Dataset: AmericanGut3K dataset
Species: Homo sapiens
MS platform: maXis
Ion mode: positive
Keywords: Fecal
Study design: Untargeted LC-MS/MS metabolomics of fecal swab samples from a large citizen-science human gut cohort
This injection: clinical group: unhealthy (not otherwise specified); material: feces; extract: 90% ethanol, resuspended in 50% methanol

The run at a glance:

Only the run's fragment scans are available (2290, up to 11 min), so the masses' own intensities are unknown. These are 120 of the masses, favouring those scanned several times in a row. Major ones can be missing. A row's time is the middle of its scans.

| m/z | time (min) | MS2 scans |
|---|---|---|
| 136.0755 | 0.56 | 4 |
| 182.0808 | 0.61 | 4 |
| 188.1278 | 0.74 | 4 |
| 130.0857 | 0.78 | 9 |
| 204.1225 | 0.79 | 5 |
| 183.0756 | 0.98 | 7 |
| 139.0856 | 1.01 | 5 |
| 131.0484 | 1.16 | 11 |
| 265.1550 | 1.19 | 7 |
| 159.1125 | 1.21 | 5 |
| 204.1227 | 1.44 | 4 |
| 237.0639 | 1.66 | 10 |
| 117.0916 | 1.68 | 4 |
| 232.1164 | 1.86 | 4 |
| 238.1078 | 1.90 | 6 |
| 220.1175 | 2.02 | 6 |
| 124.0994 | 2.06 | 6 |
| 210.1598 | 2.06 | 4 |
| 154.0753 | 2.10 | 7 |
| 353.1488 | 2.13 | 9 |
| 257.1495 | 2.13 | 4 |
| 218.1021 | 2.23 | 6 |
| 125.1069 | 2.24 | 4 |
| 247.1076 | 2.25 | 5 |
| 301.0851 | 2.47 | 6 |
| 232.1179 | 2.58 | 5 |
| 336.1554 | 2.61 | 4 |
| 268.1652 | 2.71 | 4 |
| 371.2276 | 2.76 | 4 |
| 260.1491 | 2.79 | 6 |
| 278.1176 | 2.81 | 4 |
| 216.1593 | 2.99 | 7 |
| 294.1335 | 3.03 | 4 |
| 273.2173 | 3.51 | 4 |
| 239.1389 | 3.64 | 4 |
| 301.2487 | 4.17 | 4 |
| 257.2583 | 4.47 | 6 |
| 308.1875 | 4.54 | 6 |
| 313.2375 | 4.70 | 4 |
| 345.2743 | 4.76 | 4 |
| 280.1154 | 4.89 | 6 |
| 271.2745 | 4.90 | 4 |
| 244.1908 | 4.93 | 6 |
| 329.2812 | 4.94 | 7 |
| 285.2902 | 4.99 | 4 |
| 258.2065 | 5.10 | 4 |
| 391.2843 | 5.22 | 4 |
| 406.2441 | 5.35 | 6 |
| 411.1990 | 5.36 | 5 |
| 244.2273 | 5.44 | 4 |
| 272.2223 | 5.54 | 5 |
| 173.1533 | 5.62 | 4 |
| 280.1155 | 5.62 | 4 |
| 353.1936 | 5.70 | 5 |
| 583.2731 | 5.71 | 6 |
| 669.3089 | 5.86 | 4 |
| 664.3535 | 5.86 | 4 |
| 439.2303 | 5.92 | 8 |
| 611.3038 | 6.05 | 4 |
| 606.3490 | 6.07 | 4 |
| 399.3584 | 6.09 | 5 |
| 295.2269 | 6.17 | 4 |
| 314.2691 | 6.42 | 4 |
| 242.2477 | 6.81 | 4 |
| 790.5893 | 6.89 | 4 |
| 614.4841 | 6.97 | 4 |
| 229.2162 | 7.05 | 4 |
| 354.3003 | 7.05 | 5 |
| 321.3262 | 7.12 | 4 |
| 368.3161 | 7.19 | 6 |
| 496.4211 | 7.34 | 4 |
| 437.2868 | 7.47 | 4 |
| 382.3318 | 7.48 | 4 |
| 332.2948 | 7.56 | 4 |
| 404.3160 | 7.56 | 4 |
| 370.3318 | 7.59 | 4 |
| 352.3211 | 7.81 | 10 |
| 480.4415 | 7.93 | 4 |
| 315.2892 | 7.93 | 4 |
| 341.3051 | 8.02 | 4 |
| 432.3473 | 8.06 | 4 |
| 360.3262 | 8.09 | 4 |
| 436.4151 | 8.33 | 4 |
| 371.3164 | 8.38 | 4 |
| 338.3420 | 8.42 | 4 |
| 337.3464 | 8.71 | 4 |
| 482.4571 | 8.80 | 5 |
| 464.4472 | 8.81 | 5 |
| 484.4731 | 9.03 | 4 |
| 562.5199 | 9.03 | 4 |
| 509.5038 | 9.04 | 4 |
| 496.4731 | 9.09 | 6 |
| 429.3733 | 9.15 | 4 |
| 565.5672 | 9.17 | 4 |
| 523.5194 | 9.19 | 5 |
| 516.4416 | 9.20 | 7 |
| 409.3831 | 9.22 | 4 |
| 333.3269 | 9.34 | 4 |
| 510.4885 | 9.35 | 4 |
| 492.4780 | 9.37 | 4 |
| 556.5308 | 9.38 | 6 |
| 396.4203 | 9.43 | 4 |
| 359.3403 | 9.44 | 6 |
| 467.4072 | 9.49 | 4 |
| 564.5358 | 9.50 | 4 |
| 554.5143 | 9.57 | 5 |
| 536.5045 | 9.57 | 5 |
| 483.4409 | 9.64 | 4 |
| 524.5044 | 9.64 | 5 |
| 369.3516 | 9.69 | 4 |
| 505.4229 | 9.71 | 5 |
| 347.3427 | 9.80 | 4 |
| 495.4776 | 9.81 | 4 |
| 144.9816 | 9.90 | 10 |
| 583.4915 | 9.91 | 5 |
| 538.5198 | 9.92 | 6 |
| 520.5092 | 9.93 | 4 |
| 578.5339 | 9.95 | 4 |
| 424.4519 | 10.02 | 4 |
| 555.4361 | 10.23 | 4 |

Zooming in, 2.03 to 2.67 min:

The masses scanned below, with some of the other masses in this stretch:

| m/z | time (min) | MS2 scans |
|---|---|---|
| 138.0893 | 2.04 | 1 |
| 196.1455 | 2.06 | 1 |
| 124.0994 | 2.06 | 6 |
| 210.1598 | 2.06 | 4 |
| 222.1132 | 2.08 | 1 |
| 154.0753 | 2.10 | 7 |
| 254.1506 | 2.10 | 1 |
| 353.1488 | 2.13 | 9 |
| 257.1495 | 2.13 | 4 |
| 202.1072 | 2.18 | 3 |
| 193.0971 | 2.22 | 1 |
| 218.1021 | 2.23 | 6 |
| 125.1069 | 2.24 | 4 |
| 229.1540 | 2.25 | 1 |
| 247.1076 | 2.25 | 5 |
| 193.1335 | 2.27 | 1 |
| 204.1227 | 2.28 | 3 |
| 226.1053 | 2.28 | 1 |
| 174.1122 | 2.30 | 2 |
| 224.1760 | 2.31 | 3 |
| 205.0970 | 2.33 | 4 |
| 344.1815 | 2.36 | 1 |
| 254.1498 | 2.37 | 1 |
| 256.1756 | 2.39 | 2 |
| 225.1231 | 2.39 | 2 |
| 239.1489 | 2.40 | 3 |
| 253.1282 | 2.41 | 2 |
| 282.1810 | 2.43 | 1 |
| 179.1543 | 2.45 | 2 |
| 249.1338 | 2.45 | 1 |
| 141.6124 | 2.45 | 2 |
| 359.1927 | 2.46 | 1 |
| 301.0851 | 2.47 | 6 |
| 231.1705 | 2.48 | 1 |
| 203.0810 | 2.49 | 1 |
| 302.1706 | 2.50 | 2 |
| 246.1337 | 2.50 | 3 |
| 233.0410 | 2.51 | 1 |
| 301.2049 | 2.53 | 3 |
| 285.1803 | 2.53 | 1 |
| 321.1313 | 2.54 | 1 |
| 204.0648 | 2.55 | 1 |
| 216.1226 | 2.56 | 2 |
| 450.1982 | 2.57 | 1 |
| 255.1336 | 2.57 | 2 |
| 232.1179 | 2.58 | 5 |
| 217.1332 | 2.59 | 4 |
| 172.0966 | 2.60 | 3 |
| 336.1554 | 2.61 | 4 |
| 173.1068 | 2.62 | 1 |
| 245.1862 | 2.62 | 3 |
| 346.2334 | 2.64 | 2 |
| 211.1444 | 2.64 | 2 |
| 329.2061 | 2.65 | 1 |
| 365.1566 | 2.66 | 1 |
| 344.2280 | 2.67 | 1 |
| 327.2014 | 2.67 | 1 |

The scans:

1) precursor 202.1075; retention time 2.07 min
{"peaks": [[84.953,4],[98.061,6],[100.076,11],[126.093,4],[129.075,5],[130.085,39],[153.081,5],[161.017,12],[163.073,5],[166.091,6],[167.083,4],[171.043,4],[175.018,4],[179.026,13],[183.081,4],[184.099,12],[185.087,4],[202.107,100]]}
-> Ion formula C9H16NO4+; adduct and structure open.

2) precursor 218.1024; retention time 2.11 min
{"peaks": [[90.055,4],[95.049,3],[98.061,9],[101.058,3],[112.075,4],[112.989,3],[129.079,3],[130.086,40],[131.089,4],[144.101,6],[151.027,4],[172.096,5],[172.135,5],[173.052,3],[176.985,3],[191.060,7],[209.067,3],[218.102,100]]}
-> Tentative composition C9H16NO5+. (p = 0.76). Likely class: Carboxylic acids and derivatives.
Annotated peaks:
218.102: C9H16NO5+ (precursor)
172.096: C8H14NO3+ (CH2O2 lost)
144.101: C7H14NO2+ (C2H2O3 lost)
130.086: C6H12NO2+ (C3H4O3 lost)
112.075: C6H10NO+
95.049: C6H7O+
90.055: C3H8NO2+

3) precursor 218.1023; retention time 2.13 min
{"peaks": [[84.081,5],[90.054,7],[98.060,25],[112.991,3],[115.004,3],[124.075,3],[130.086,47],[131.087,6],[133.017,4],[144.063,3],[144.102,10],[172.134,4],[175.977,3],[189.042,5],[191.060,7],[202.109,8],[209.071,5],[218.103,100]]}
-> Tentative composition C9H16NO5+. (p = 0.76). Likely class: Carboxylic acids and derivatives.
Annotated peaks:
218.103: C9H16NO5+ (precursor)
144.102: C7H14NO2+ (C2H2O3 lost)
130.086: C6H12NO2+ (C3H4O3 lost)
124.075: C7H10NO+ (C2H6O4 lost)
98.060: C5H8NO+
90.054: C3H8NO2+
84.081: C5H10N+

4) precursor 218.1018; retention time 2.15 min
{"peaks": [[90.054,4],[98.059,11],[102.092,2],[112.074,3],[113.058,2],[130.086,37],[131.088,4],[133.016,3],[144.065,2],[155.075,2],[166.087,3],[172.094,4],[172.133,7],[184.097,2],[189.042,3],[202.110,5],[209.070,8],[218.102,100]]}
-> Ion formula C9H16NO5+; adduct and structure open. (p = 0.95). Likely class: Carboxylic acids and derivatives.
Annotated peaks:
218.102: C9H16NO5+ (precursor)
144.065: C6H10NO3+ (C3H6O2 lost)
130.086: C6H12NO2+ (C3H4O3 lost)
98.059: C5H8NO+
90.054: C3H8NO2+

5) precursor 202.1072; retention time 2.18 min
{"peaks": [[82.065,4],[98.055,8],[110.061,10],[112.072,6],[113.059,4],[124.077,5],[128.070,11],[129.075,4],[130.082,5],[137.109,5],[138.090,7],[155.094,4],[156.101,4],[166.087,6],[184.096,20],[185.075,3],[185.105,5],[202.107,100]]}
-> Ion formula C9H16NO4+; adduct and structure open.

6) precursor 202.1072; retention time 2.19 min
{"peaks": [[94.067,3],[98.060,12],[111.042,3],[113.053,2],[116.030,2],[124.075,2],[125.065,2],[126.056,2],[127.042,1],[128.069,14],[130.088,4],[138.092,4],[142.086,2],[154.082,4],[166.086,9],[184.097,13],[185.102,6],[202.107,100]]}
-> Ion formula C9H16NO4+; adduct and structure open.

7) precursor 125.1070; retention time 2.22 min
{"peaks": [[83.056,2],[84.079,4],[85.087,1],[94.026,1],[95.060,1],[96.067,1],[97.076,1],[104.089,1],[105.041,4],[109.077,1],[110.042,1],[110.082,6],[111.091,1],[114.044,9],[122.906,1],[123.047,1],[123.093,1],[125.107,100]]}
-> Fragments with one fitting formula: 111.091 C6H11N2+, 97.076 C5H9N2+, 95.060 C5H7N2+.

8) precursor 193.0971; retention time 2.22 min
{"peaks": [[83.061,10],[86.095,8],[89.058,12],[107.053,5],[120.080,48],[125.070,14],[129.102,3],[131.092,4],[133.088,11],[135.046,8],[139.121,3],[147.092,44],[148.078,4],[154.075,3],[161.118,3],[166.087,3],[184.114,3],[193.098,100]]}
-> Ion C10H13N2O2+, likely [M+H]+ of C10H12N2O2; structure open. (p = 0.76).
Annotated peaks:
193.098: C10H13N2O2+ (precursor)
147.092: C9H11N2+ (CH2O2 lost)
125.070: C6H9N2O+ (C4H4O lost)
120.080: C8H10N+ (C2H3NO2 lost)
83.061: C4H7N2+

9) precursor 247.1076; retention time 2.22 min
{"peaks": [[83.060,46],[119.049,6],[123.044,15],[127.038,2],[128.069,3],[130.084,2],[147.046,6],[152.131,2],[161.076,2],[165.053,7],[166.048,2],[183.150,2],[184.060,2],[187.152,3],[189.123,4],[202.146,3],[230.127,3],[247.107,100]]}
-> Ion C13H15N2O3+, likely [M+H]+ of C13H14N2O3; structure open. (p = 0.81).
Annotated peaks:
247.107: C13H15N2O3+ (precursor)
165.053: C9H9O3+ (C4H6N2 lost)
127.038: C6H7O3+
123.044: C7H7O2+
119.049: C8H7O+
83.060: C4H7N2+

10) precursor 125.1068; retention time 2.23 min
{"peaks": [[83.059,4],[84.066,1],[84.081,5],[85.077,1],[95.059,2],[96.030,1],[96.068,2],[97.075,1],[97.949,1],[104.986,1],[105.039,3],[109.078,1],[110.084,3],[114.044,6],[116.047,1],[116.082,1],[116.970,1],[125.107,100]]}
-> Tentative composition C7H13N2+. May be an in-source fragment. (p = 0.59).
Annotated peaks:
125.107: C7H13N2+ (precursor)
97.075: C5H9N2+ (C2H4 lost)
95.059: C5H7N2+ (C2H6 lost)
84.081: C5H10N+ (C2H3N lost)
83.059: C4H7N2+ (C3H6 lost)

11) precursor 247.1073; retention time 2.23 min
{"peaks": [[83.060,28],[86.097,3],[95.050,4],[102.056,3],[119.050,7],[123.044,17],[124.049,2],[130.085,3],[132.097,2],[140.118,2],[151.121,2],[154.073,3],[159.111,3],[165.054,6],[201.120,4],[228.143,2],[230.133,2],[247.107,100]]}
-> Ion C13H15N2O3+, likely [M+H]+ of C13H14N2O3; structure open. (p = 0.85).
Annotated peaks:
247.107: C13H15N2O3+ (precursor)
165.054: C9H9O3+ (C4H6N2 lost)
123.044: C7H7O2+
119.050: C8H7O+
83.060: C4H7N2+

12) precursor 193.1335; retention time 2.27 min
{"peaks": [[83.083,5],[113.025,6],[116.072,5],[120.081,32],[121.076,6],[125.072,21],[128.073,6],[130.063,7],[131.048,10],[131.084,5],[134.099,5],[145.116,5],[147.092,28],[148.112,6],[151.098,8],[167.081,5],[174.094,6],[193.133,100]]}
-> Ion C11H17N2O+, likely [M+H]+ of C11H16N2O; structure open.

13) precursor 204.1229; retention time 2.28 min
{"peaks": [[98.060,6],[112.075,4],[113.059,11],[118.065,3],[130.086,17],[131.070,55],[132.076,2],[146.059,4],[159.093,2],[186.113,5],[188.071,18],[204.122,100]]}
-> Ion formula C9H18NO4+; adduct and structure open. (p = 0.98).
Annotated peaks:
204.122: C9H18NO4+ (precursor)
186.113: C9H16NO3+ (H2O lost)
131.070: C6H11O3+ (C3H7NO lost)
130.086: C6H12NO2+ (C3H6O2 lost)
118.065: C8H8N+
113.059: C6H9O2+ (C3H9NO2 lost)
112.075: C6H10NO+ (C3H8O3 lost)
98.060: C5H8NO+

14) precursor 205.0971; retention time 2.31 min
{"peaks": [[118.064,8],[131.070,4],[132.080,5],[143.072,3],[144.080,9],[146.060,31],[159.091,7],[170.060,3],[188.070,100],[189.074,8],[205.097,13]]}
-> Neutral formula C11H12N2O2 ([M+H]+); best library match Tryptophan, SMILES NC(Cc1c[nH]c2ccccc12)C(=O)O. Ambiguous: O=C(O)CNCc1c[nH]c2ccccc12 fits too. Compound class: Organoheterocyclic compounds / Indoles and derivatives.
Annotated peaks:
205.097: C11H13N2O2+ (precursor)
188.070: C11H10NO2+ (NH3 lost)
170.060: C11H8NO+ (H2O + NH3 lost)
159.091: C10H11N2+ (CH2O2 lost)
146.060: C9H8NO+ (C2H5NO lost)
144.080: C10H10N+ (CH3NO2 lost)
132.080: C9H10N+ (C2H3NO2 lost)
118.064: C8H8N+ (C3H5NO2 lost)

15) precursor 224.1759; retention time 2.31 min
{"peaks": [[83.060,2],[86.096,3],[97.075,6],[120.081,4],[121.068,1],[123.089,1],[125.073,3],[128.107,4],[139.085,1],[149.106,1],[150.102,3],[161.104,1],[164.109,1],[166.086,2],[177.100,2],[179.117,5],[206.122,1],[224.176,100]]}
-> Tentative composition C12H22N3O+. Another ion of the same compound would help confirm this. (p = 0.67).
Annotated peaks:
224.176: C12H22N3O+ (precursor)
179.117: C10H15N2O+ (C2H7N lost)
150.102: C8H12N3+ (C4H10O lost)
149.106: C9H13N2+ (C3H9NO lost)
139.085: C7H11N2O+ (C5H11N lost)
128.107: C7H14NO+ (C5H8N2 lost)
120.081: C8H10N+
97.075: C5H9N2+
86.096: C5H12N+
83.060: C4H7N2+

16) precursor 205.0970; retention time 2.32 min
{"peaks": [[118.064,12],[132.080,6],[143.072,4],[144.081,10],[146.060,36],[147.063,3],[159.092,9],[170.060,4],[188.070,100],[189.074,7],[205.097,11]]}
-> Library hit: Tryptophan; C11H12N2O2; [M+H]+; NC(Cc1c[nH]c2ccccc12)C(=O)O. The isomer O=C(O)CNCc1c[nH]c2ccccc12 fits about as well. Compound class: Organoheterocyclic compounds / Indoles and derivatives.
Annotated peaks:
205.097: C11H13N2O2+ (precursor)
188.070: C11H10NO2+ (NH3 lost)
170.060: C11H8NO+ (H2O + NH3 lost)
159.092: C10H11N2+ (CH2O2 lost)
146.060: C9H8NO+ (C2H5NO lost)
144.081: C10H10N+ (CH3NO2 lost)
132.080: C9H10N+ (C2H3NO2 lost)
118.064: C8H8N+ (C3H5NO2 lost)

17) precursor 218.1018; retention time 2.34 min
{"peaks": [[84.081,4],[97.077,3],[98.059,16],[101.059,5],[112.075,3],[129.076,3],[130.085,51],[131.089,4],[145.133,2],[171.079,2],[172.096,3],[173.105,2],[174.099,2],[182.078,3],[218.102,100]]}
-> Tentative composition C9H16NO5+. (p = 0.86). Likely class: Carboxylic acids and derivatives.
Annotated peaks:
218.102: C9H16NO5+ (precursor)
172.096: C8H14NO3+ (CH2O2 lost)
130.085: C6H12NO2+ (C3H4O3 lost)
112.075: C6H10NO+
101.059: C5H9O2+
98.059: C5H8NO+
84.081: C5H10N+

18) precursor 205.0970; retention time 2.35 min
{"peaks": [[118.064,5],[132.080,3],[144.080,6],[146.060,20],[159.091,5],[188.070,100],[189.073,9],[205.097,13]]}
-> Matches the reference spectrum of Tryptophan. Formula C11H12N2O2, ion [M+H]+, structure NC(Cc1c[nH]c2ccccc12)C(=O)O. Alternative with the same formula: O=C(O)CNCc1c[nH]c2ccccc12. Compound class: Organoheterocyclic compounds / Indoles and derivatives.
Annotated peaks:
205.097: C11H13N2O2+ (precursor)
188.070: C11H10NO2+ (NH3 lost)
159.091: C10H11N2+ (CH2O2 lost)
146.060: C9H8NO+ (C2H5NO lost)
144.080: C10H10N+ (CH3NO2 lost)
132.080: C9H10N+ (C2H3NO2 lost)
118.064: C8H8N+ (C3H5NO2 lost)

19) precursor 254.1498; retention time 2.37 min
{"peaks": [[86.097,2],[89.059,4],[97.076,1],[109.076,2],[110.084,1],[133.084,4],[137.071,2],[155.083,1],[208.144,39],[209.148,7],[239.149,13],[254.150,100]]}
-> Ion C12H20N3O3+, likely [M+H]+ of C12H19N3O3; structure open. (p = 0.93). Likely class: Carboxylic acids and derivatives.
Annotated peaks:
254.150: C12H20N3O3+ (precursor)
208.144: C11H18N3O+ (CH2O2 lost)
137.071: C7H9N2O+
109.076: C6H9N2+
86.097: C5H12N+

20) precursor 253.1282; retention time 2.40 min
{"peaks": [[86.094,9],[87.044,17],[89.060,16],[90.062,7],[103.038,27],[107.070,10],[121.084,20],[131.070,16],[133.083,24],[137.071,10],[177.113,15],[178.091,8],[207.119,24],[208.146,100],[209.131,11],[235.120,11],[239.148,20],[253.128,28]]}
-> Tentative composition C10H21O7+. Some main peaks are unassigned, so the spectrum may be mixed.

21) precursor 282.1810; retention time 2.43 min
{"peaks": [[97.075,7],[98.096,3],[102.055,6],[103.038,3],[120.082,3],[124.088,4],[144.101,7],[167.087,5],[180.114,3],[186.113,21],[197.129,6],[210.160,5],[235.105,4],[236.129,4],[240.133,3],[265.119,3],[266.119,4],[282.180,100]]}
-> Tentative composition C14H24N3O3+. Another ion of the same compound would help confirm this. (p = 0.66).
Annotated peaks:
282.180: C14H24N3O3+ (precursor)
240.133: C11H18N3O3+ (C3H6 lost)
210.160: C11H20N3O+ (C3H4O2 lost)
197.129: C10H17N2O2+ (C4H7NO lost)
186.113: C9H16NO3+ (C5H8N2 lost)
180.114: C11H16O2+•
144.101: C7H14NO2+
103.038: C4H7O3+
102.055: C4H8NO2+
98.096: C6H12N+
97.075: C5H9N2+

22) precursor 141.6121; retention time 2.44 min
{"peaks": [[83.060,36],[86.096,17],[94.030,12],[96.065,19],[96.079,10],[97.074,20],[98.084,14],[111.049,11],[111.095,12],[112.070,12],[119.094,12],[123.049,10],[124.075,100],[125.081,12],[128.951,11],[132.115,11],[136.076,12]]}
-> Unknown.

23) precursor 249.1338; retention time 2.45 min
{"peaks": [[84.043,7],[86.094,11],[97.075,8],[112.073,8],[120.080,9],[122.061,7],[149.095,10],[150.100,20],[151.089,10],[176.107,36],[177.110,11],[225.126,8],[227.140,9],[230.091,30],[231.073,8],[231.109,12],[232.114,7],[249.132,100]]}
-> Fragments with one fitting formula: 120.080 C8H10N+, 97.075 C5H9N2+.

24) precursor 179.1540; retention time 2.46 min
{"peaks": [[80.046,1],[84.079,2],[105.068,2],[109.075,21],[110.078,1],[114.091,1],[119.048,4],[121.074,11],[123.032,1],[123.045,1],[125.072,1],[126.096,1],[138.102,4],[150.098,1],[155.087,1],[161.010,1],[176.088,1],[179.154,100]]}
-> Ion C11H19N2+, likely [M+H]+ of C11H18N2; structure open.

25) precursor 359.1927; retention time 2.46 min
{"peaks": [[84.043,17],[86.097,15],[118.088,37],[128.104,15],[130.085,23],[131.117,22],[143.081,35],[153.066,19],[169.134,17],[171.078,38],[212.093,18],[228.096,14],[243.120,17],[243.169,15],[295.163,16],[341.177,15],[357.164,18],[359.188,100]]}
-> Fragments with one fitting formula: 143.081 C6H11N2O2+, 86.097 C5H12N+.

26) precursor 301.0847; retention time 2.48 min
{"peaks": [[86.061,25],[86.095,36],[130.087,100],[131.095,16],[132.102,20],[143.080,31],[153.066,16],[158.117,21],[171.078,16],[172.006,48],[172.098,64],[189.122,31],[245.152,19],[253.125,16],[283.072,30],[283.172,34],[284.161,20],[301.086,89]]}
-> Tentative composition C12H17N2O5S+. This scan alone may not settle the call.

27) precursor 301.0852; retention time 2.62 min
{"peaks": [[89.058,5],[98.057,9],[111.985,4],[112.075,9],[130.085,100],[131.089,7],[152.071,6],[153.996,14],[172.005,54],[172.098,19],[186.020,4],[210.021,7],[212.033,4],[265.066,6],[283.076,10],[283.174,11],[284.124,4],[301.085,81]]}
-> Formula candidates: C12H17N2O5S+, score 0.48. Fragments with one fitting formula: 112.075 C6H10NO+.

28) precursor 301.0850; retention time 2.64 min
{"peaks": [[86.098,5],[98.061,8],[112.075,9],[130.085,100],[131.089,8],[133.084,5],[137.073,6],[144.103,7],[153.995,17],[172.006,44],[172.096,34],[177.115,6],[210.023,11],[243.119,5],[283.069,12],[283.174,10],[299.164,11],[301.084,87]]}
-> Ion C12H17N2O5S+, likely [M+H]+ of C12H16N2O5S; structure open. (p = 0.79).
Annotated peaks:
301.084: C12H17N2O5S+ (precursor)
172.096: C8H14NO3+
172.006: C6H6NO3S+
153.995: C6H4NO2S+
137.073: C4H13N2OS+
130.085: C6H12NO2+
112.075: C6H10NO+

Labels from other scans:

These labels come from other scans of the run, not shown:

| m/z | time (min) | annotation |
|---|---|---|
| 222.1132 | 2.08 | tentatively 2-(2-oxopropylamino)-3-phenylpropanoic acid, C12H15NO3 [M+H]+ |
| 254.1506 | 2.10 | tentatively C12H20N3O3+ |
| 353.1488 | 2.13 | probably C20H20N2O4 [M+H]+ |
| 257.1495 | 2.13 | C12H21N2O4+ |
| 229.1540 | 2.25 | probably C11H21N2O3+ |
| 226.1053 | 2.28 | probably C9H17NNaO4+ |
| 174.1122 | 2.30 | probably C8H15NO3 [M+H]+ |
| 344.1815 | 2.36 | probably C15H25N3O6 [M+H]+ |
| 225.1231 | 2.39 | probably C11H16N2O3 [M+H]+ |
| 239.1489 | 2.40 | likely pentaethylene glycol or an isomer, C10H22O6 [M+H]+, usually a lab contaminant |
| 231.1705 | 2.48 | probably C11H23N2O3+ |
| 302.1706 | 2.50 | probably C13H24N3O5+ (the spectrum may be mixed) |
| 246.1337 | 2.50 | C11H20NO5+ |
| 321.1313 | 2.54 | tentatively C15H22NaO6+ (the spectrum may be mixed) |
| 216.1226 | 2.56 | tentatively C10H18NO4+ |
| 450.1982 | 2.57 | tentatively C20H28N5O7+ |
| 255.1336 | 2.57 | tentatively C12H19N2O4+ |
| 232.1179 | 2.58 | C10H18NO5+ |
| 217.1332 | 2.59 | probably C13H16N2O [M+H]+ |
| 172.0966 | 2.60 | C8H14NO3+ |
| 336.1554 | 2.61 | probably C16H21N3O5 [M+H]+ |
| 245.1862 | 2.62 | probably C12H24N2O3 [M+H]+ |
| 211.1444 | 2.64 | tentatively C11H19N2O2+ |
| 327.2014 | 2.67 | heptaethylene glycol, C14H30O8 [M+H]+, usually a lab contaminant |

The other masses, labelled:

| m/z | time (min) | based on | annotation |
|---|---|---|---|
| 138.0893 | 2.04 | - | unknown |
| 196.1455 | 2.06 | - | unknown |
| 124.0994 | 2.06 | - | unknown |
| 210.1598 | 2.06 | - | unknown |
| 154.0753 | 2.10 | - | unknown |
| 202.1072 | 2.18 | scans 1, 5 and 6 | probably C9H16NO4+ |
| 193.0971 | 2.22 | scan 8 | probably C10H12N2O2 [M+H]+ |
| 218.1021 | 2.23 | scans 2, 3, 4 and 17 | tentatively C9H16NO5+ |
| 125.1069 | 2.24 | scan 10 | tentatively C7H13N2+ |
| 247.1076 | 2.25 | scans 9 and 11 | probably C13H14N2O3 [M+H]+ |
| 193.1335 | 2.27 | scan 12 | probably C11H16N2O [M+H]+ |
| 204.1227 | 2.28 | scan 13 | C9H18NO4+ |
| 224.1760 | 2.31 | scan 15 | tentatively C12H22N3O+ |
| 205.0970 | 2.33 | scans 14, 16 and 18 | putatively Tryptophan or an isomer, C11H12N2O2 [M+H]+ |
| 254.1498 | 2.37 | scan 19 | probably C12H19N3O3 [M+H]+ |
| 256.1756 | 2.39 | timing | probably [M+NH4]+ of the molecule that gives 239.1489 (likely pentaethylene glycol or an isomer), usually a lab contaminant |
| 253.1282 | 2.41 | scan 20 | tentatively C10H21O7+ (the spectrum may be mixed) |
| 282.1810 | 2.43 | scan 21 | tentatively C14H24N3O3+ |
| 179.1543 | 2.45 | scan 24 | probably C11H18N2 [M+H]+ |
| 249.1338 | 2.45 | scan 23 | unknown |
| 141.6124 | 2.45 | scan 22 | unknown |
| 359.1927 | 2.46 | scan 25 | unknown |
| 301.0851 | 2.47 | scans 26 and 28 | probably C12H16N2O5S [M+H]+ |
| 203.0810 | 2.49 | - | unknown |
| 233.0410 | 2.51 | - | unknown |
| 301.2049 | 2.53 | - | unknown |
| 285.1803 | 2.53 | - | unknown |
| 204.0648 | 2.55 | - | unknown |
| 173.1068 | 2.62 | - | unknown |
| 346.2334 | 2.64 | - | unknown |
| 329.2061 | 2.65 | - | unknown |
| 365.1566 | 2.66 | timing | probably [M+K]+ of the molecule that gives 327.2014 (heptaethylene glycol), usually a lab contaminant |
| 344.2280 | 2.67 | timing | probably [M+NH4]+ of the molecule that gives 327.2014 (heptaethylene glycol), usually a lab contaminant |

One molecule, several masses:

- At 2.40 min, 2 masses probably come from one molecule, likely pentaethylene glycol or an isomer (C10H22O6), usually a lab contaminant: 239.1489 [M+H]+ and 256.1756 [M+NH4]+.
- At 2.67 min, 3 masses probably come from one molecule, heptaethylene glycol (C14H30O8), usually a lab contaminant: 327.2014 [M+H]+, 344.2280 [M+NH4]+ and 365.1566 [M+K]+.